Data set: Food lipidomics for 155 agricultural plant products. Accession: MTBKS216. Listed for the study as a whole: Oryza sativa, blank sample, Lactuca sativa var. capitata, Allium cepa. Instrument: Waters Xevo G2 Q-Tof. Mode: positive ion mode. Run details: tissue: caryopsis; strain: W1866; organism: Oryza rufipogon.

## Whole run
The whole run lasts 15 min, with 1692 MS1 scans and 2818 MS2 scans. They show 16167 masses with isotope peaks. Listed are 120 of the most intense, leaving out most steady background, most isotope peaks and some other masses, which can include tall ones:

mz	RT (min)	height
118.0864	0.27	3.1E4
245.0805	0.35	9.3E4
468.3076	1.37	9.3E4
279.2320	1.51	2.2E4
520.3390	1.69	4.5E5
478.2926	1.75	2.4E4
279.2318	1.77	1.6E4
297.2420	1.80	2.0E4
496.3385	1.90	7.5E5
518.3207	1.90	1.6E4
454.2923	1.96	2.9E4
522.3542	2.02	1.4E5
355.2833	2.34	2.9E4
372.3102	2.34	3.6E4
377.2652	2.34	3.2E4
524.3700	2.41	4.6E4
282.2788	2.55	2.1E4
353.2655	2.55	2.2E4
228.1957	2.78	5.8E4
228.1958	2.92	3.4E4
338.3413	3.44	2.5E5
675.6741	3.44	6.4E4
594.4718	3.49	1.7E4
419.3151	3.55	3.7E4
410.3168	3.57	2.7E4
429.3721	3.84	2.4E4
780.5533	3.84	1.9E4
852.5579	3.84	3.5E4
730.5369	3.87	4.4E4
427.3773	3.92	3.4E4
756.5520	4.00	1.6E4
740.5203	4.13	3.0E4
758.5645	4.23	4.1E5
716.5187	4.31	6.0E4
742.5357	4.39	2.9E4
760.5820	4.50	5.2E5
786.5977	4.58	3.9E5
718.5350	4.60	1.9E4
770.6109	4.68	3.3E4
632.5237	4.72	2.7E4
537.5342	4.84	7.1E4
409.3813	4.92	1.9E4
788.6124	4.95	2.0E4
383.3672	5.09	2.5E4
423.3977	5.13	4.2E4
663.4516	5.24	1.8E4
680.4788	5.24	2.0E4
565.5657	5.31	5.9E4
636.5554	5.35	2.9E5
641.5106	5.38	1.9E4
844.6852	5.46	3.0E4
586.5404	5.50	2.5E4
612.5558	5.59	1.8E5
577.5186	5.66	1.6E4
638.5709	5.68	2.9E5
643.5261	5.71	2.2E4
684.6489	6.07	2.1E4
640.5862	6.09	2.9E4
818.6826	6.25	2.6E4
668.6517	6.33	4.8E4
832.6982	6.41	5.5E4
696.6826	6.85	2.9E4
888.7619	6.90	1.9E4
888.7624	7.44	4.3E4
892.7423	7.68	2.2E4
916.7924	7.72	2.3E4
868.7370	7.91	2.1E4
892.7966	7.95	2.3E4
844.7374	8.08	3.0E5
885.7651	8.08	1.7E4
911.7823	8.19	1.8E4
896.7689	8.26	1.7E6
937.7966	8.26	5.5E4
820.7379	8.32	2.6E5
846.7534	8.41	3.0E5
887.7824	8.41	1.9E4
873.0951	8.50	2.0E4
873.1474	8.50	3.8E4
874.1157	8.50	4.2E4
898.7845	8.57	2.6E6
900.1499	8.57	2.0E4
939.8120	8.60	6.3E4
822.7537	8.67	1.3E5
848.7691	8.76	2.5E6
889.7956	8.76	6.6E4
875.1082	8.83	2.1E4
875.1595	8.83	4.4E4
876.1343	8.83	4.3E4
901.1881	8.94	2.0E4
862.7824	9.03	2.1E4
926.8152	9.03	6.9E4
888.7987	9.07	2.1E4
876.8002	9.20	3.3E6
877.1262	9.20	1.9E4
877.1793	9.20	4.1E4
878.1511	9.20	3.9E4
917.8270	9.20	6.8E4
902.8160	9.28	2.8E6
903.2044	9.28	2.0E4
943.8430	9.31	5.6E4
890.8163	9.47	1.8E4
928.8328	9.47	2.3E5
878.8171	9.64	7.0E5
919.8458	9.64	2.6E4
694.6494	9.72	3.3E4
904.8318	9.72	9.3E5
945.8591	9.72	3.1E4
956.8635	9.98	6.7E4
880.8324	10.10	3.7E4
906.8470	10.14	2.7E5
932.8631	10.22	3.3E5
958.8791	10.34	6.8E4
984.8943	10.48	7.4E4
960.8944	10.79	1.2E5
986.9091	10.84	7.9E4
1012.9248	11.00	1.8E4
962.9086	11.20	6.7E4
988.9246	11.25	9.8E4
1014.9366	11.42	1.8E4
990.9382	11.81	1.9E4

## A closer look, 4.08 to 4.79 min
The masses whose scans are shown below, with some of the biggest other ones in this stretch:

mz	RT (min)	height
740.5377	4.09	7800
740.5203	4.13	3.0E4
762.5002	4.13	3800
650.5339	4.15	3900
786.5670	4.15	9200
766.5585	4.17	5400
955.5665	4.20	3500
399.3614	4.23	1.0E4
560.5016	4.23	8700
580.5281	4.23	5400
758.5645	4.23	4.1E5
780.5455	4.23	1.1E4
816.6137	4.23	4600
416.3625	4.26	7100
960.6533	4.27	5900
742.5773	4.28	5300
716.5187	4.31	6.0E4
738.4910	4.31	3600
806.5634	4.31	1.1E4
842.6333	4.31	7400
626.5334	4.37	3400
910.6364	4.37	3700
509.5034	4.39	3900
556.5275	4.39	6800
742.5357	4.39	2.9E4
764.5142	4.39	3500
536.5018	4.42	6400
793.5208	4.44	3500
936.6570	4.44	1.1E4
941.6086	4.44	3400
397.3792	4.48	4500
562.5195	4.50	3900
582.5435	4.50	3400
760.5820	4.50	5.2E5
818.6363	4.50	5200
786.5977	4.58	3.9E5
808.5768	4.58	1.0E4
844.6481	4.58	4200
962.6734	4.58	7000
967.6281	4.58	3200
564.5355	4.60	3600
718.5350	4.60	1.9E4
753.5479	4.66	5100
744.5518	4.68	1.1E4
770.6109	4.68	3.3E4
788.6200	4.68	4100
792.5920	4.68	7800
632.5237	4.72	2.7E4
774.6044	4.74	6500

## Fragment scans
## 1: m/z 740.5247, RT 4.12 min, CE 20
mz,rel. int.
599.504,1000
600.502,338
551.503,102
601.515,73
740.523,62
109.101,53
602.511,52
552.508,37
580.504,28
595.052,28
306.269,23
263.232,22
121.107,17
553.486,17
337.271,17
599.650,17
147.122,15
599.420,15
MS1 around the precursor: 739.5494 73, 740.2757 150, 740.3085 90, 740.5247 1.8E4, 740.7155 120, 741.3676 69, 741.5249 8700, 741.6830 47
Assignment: Level 3: PE 36:4 | C41H74NO8P | [M+H]+.
Annotated peaks:
  109.101 C8H13+
  551.503 C35H67O4+
  599.504 C39H67O4+
  600.502 C38H66NO4+
  740.523 C41H75NO8P+ precursor

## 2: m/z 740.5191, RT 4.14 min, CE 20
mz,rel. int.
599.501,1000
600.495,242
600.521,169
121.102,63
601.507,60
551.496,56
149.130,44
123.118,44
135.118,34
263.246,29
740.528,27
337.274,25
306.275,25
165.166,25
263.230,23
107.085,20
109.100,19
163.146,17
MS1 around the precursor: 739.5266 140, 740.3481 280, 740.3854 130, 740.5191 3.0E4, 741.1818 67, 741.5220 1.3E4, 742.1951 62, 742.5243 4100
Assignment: PE 36:4, C41H74NO8P, [M+H]+; phosphatidylethanolamine by its class-specific fragments.
Annotated peaks:
  121.102 C9H13+
  599.501 C39H67O4+
  740.528 C41H75NO8P+ precursor

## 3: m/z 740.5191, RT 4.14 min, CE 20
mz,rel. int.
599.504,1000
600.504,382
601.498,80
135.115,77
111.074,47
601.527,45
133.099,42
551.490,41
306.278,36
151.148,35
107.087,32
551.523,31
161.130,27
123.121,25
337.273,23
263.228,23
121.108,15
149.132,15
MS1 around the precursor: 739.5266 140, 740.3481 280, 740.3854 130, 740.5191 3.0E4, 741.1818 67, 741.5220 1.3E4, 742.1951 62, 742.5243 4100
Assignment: [M+H]+ of PE 36:4, C41H74NO8P (rule-based lipid annotation).
Annotated peaks:
  599.504 C39H67O4+

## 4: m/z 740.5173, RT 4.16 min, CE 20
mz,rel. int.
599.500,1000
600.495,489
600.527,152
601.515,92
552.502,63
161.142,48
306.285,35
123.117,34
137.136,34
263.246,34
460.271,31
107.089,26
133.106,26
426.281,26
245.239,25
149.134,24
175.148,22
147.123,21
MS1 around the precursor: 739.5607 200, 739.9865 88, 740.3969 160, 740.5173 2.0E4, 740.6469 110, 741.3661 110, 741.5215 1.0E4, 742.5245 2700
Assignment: Level 3: PE 36:4 | C41H74NO8P | [M+H]+.

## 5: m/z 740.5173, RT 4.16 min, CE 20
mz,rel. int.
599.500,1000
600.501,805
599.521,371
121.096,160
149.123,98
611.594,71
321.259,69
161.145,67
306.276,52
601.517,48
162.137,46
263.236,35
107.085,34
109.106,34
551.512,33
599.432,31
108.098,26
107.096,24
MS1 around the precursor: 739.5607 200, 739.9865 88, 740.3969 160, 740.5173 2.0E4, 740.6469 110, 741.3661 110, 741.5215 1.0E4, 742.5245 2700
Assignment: Fragments are those of a phosphatidylethanolamine. Mass fits PE 36:4, C41H74NO8P, as [M+H]+. Sum composition; the individual chains are not resolved.
Annotated peaks:
  321.259 C24H33+
  600.501 C38H66NO4+
  601.517 C39H69O4+

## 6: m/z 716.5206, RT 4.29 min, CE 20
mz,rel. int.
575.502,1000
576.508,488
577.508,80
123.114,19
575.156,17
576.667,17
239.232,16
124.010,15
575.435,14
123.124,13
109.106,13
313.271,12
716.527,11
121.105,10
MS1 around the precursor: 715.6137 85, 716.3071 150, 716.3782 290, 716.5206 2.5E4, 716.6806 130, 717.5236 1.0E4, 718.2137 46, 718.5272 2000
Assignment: phosphatidylethanolamine; PE 34:2; C39H74NO8P; [M+H]+.
Annotated peaks:
  575.502 C37H67O4+
  716.527 C39H75NO8P+ precursor

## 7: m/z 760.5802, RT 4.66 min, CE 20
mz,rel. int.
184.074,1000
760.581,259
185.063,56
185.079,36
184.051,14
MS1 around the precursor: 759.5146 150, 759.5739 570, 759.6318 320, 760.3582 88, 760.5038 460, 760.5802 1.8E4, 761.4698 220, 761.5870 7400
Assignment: Probably PC 34:1, C42H82NO8P, as [M+H]+. (p = 0.80).
Annotated peaks:
  184.074 C5H15NO4P+
  760.581 C42H83NO8P+ precursor

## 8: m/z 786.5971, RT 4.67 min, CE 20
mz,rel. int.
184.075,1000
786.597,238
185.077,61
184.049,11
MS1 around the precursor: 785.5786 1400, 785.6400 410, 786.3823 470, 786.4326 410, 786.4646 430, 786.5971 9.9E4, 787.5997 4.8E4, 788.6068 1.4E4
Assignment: Ion formula probably C44H85NO8P+. (p = 0.82).
Annotated peaks:
  184.075 C12H10NO+
  786.597 C44H85NO8P+ precursor

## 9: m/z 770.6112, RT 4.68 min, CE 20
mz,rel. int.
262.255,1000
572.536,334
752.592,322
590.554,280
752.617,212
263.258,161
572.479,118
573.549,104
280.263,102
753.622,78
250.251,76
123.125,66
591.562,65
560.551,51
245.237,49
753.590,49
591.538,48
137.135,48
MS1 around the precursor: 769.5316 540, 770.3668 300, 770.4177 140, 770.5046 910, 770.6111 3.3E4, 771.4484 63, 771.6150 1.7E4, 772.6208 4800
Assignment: The ion is C44H84NO9+. A better scan would help confirm this.

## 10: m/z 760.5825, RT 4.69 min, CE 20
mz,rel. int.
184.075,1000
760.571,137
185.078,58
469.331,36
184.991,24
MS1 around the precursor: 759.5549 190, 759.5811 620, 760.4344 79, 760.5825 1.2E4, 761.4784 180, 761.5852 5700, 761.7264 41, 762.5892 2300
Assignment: The ion is C42H83NO8P+. A better scan would help confirm this.

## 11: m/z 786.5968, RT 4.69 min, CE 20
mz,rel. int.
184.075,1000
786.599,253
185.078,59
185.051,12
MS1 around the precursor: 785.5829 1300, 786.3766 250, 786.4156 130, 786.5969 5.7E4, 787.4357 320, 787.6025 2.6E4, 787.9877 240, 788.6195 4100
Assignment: Ion formula probably C44H85NO8P+. (p = 0.82).
Annotated peaks:
  184.075 C12H10NO+
  786.599 C44H85NO8P+ precursor

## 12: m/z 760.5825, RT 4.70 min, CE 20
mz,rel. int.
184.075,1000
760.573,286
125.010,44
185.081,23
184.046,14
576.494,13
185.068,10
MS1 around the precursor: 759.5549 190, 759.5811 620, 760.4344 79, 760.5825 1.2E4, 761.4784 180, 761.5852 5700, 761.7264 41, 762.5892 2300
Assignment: Probably PC 34:1, C42H82NO8P, as [M+H]+. (p = 0.84).
Annotated peaks:
  184.075 C12H10NO+

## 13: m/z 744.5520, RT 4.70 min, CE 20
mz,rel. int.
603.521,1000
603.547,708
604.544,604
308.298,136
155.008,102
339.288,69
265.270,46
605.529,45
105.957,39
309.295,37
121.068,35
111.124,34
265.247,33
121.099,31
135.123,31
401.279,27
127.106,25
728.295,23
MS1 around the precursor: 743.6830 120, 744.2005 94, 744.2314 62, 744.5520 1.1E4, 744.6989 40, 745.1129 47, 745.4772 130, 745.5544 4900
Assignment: Ion formula probably C41H79NO8P+. (p = 0.84). Likely class: Glycerophospholipids.
Annotated peaks:
  339.288 C21H39O3+
  603.547 C36H76O4P+
  604.544 C35H75NO4P+

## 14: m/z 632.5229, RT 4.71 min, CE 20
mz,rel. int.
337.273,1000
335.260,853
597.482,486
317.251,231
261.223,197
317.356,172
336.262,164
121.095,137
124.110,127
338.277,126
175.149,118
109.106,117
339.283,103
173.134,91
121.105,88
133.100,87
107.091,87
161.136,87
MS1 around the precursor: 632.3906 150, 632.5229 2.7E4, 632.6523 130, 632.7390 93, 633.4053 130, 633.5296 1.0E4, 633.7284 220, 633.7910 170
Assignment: Likely formula C39H66O5 ([M+NH4]+, ion C39H70NO5+). (p = 0.98). Likely class: Glycerolipids.
Annotated peaks:
  175.149 C13H19+
  335.260 C21H35O3+
  337.273 C21H37O3+

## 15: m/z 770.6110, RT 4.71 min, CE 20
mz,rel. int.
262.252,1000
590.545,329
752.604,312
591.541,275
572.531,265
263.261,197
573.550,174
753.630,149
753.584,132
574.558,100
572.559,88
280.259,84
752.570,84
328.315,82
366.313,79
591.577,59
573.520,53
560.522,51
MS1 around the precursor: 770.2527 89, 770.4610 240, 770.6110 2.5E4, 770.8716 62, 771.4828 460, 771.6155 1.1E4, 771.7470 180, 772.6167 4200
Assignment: A weak lead: HexCer 38:2;O3, C44H83NO9, [M+H]+. (p = 0.50).
Annotated peaks:
  262.252 C18H32N+
  572.531 C42H68+•
  572.559 C35H74NO4+
  573.550 C38H71NO2+•
  574.558 C38H72NO2+
  590.545 C42H70O+•
  752.604 C44H82NO8+
  753.584 C44H81O9+

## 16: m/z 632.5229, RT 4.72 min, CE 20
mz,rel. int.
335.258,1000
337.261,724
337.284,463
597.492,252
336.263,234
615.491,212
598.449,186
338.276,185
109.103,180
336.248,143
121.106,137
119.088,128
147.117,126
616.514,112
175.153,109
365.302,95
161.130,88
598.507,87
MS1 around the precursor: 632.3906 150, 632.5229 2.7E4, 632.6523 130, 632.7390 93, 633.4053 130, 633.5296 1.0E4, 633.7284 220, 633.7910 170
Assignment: The ion is C39H70NO5+. A better scan would help confirm this.

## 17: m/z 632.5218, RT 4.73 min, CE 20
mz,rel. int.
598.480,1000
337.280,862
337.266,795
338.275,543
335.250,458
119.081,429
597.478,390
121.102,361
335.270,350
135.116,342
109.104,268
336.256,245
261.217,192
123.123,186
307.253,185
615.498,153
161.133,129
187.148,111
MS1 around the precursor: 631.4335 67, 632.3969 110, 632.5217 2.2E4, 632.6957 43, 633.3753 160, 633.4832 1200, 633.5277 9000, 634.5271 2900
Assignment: Ion formula probably C39H70NO5+. A better scan would help confirm this. Much of the strong signal is not assigned to this ion.

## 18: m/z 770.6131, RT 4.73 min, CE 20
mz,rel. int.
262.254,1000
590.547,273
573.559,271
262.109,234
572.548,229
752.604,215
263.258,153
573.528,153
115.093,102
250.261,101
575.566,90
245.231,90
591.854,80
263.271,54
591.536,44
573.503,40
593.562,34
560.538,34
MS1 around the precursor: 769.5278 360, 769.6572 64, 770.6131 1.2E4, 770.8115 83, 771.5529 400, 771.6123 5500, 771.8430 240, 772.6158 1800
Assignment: Likely formula C44H83NO9 ([M+H]+, ion C44H84NO9+). (p = 0.80). Likely class: Sphingolipids.
Annotated peaks:
  262.109 C14H16NO4+
  262.254 C18H32N+
  573.528 C41H67N+•
  573.559 C39H73O2+
  591.536 C38H71O4+
  752.604 C44H82NO8+

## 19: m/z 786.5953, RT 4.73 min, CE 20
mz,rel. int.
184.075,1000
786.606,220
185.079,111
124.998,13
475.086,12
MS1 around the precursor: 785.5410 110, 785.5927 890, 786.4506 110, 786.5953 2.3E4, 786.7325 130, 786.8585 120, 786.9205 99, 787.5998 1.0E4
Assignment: The ion is C44H85NO8P+. (p = 0.96). Likely class: Glycerophospholipids. A better scan would help confirm this.
Annotated peaks:
  184.075 C12H10NO+
  786.606 C44H85NO8P+ precursor

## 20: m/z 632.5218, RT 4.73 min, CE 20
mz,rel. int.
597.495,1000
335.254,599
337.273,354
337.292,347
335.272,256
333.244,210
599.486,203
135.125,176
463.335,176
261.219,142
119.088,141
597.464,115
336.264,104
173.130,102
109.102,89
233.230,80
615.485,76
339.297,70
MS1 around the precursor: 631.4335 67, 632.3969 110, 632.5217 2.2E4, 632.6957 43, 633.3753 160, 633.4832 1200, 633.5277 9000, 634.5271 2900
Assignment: Ion formula probably C39H70NO5+. Much of the strong signal is not assigned to this ion.

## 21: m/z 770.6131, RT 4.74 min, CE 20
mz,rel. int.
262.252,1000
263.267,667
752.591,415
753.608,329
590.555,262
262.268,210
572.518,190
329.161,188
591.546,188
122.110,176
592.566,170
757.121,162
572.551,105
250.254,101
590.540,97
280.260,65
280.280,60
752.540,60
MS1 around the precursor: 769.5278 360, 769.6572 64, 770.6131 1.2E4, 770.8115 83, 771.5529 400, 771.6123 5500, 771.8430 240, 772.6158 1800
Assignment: Likely formula C44H83NO9 ([M+H]+, ion C44H84NO9+). (p = 0.76). Likely class: Sphingolipids.
Annotated peaks:
  250.254 C17H32N+
  262.252 C18H32N+
  329.161 C16H25O7+
  572.518 C38H68O3+•
  572.551 C39H72O2+•
  592.566 C38H74NO3+
  753.608 C44H83NO8+•

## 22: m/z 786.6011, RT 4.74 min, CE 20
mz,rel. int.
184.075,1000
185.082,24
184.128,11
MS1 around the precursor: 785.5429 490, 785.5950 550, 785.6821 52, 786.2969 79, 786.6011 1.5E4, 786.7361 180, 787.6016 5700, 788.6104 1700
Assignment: The ion is C44H85NO8P+. A better scan would help confirm this.

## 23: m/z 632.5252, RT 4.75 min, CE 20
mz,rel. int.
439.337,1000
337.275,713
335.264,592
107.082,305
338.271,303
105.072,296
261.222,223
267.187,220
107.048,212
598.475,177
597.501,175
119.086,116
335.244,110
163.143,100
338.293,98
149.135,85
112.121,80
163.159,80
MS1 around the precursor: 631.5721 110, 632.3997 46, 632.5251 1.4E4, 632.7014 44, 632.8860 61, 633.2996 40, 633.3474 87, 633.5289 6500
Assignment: The ion is C39H70NO5+. A better scan would help confirm this.

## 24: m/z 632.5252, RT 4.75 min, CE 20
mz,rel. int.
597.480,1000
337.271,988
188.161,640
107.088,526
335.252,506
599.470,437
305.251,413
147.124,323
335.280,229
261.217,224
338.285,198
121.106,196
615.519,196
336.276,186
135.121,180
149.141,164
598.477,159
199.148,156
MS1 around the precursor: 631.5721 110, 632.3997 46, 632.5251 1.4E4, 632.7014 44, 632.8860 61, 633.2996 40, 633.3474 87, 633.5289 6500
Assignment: The ion is C39H70NO5+. A better scan would help confirm this. Much of the strong signal is not assigned to this ion.

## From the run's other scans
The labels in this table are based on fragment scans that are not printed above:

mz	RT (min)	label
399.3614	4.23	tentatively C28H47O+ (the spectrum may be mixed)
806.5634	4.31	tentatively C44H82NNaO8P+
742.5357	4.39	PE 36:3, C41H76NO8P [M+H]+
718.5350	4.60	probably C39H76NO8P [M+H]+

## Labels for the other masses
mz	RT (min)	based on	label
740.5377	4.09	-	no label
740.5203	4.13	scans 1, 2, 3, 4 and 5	PE 36:4, C41H74NO8P [M+H]+
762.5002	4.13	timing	probably [M+Na]+ of the molecule that gives 740.5203 (PE 36:4)
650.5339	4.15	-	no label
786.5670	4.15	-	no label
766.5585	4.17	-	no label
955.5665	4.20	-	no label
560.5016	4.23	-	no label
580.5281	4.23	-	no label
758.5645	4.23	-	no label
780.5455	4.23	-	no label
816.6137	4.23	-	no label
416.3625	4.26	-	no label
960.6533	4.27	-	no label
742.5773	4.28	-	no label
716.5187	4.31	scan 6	PE 34:2, C39H74NO8P [M+H]+
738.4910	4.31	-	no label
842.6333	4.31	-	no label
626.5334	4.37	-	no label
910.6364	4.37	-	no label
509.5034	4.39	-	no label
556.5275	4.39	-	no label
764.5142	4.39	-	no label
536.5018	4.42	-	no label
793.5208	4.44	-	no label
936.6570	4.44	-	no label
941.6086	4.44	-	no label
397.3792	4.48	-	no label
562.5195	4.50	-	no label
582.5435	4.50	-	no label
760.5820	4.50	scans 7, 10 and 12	likely PC 34:1, C42H82NO8P [M+H]+
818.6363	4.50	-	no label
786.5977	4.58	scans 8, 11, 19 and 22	tentatively C44H85NO8P+
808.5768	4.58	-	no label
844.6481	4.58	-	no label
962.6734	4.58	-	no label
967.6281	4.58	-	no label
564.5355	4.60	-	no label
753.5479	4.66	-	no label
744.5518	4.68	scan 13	tentatively C41H79NO8P+
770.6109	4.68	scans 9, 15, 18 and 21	tentatively HexCer 38:2;O3, C44H83NO9 [M+H]+
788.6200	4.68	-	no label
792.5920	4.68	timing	probably [M+Na]+ of the molecule that gives 770.6109 (tentatively HexCer 38:2;O3)
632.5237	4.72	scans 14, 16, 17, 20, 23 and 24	probably C39H66O5 [M+NH4]+
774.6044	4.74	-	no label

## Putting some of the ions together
- At 4.13 min, 2 masses probably come from one molecule, PE 36:4 (C41H74NO8P): 740.5203 [M+H]+ and 762.5002 [M+Na]+.
- At 4.68 min, 2 masses probably come from one molecule, tentatively HexCer 38:2;O3 (C44H83NO9): 770.6109 [M+H]+ and 792.5920 [M+Na]+.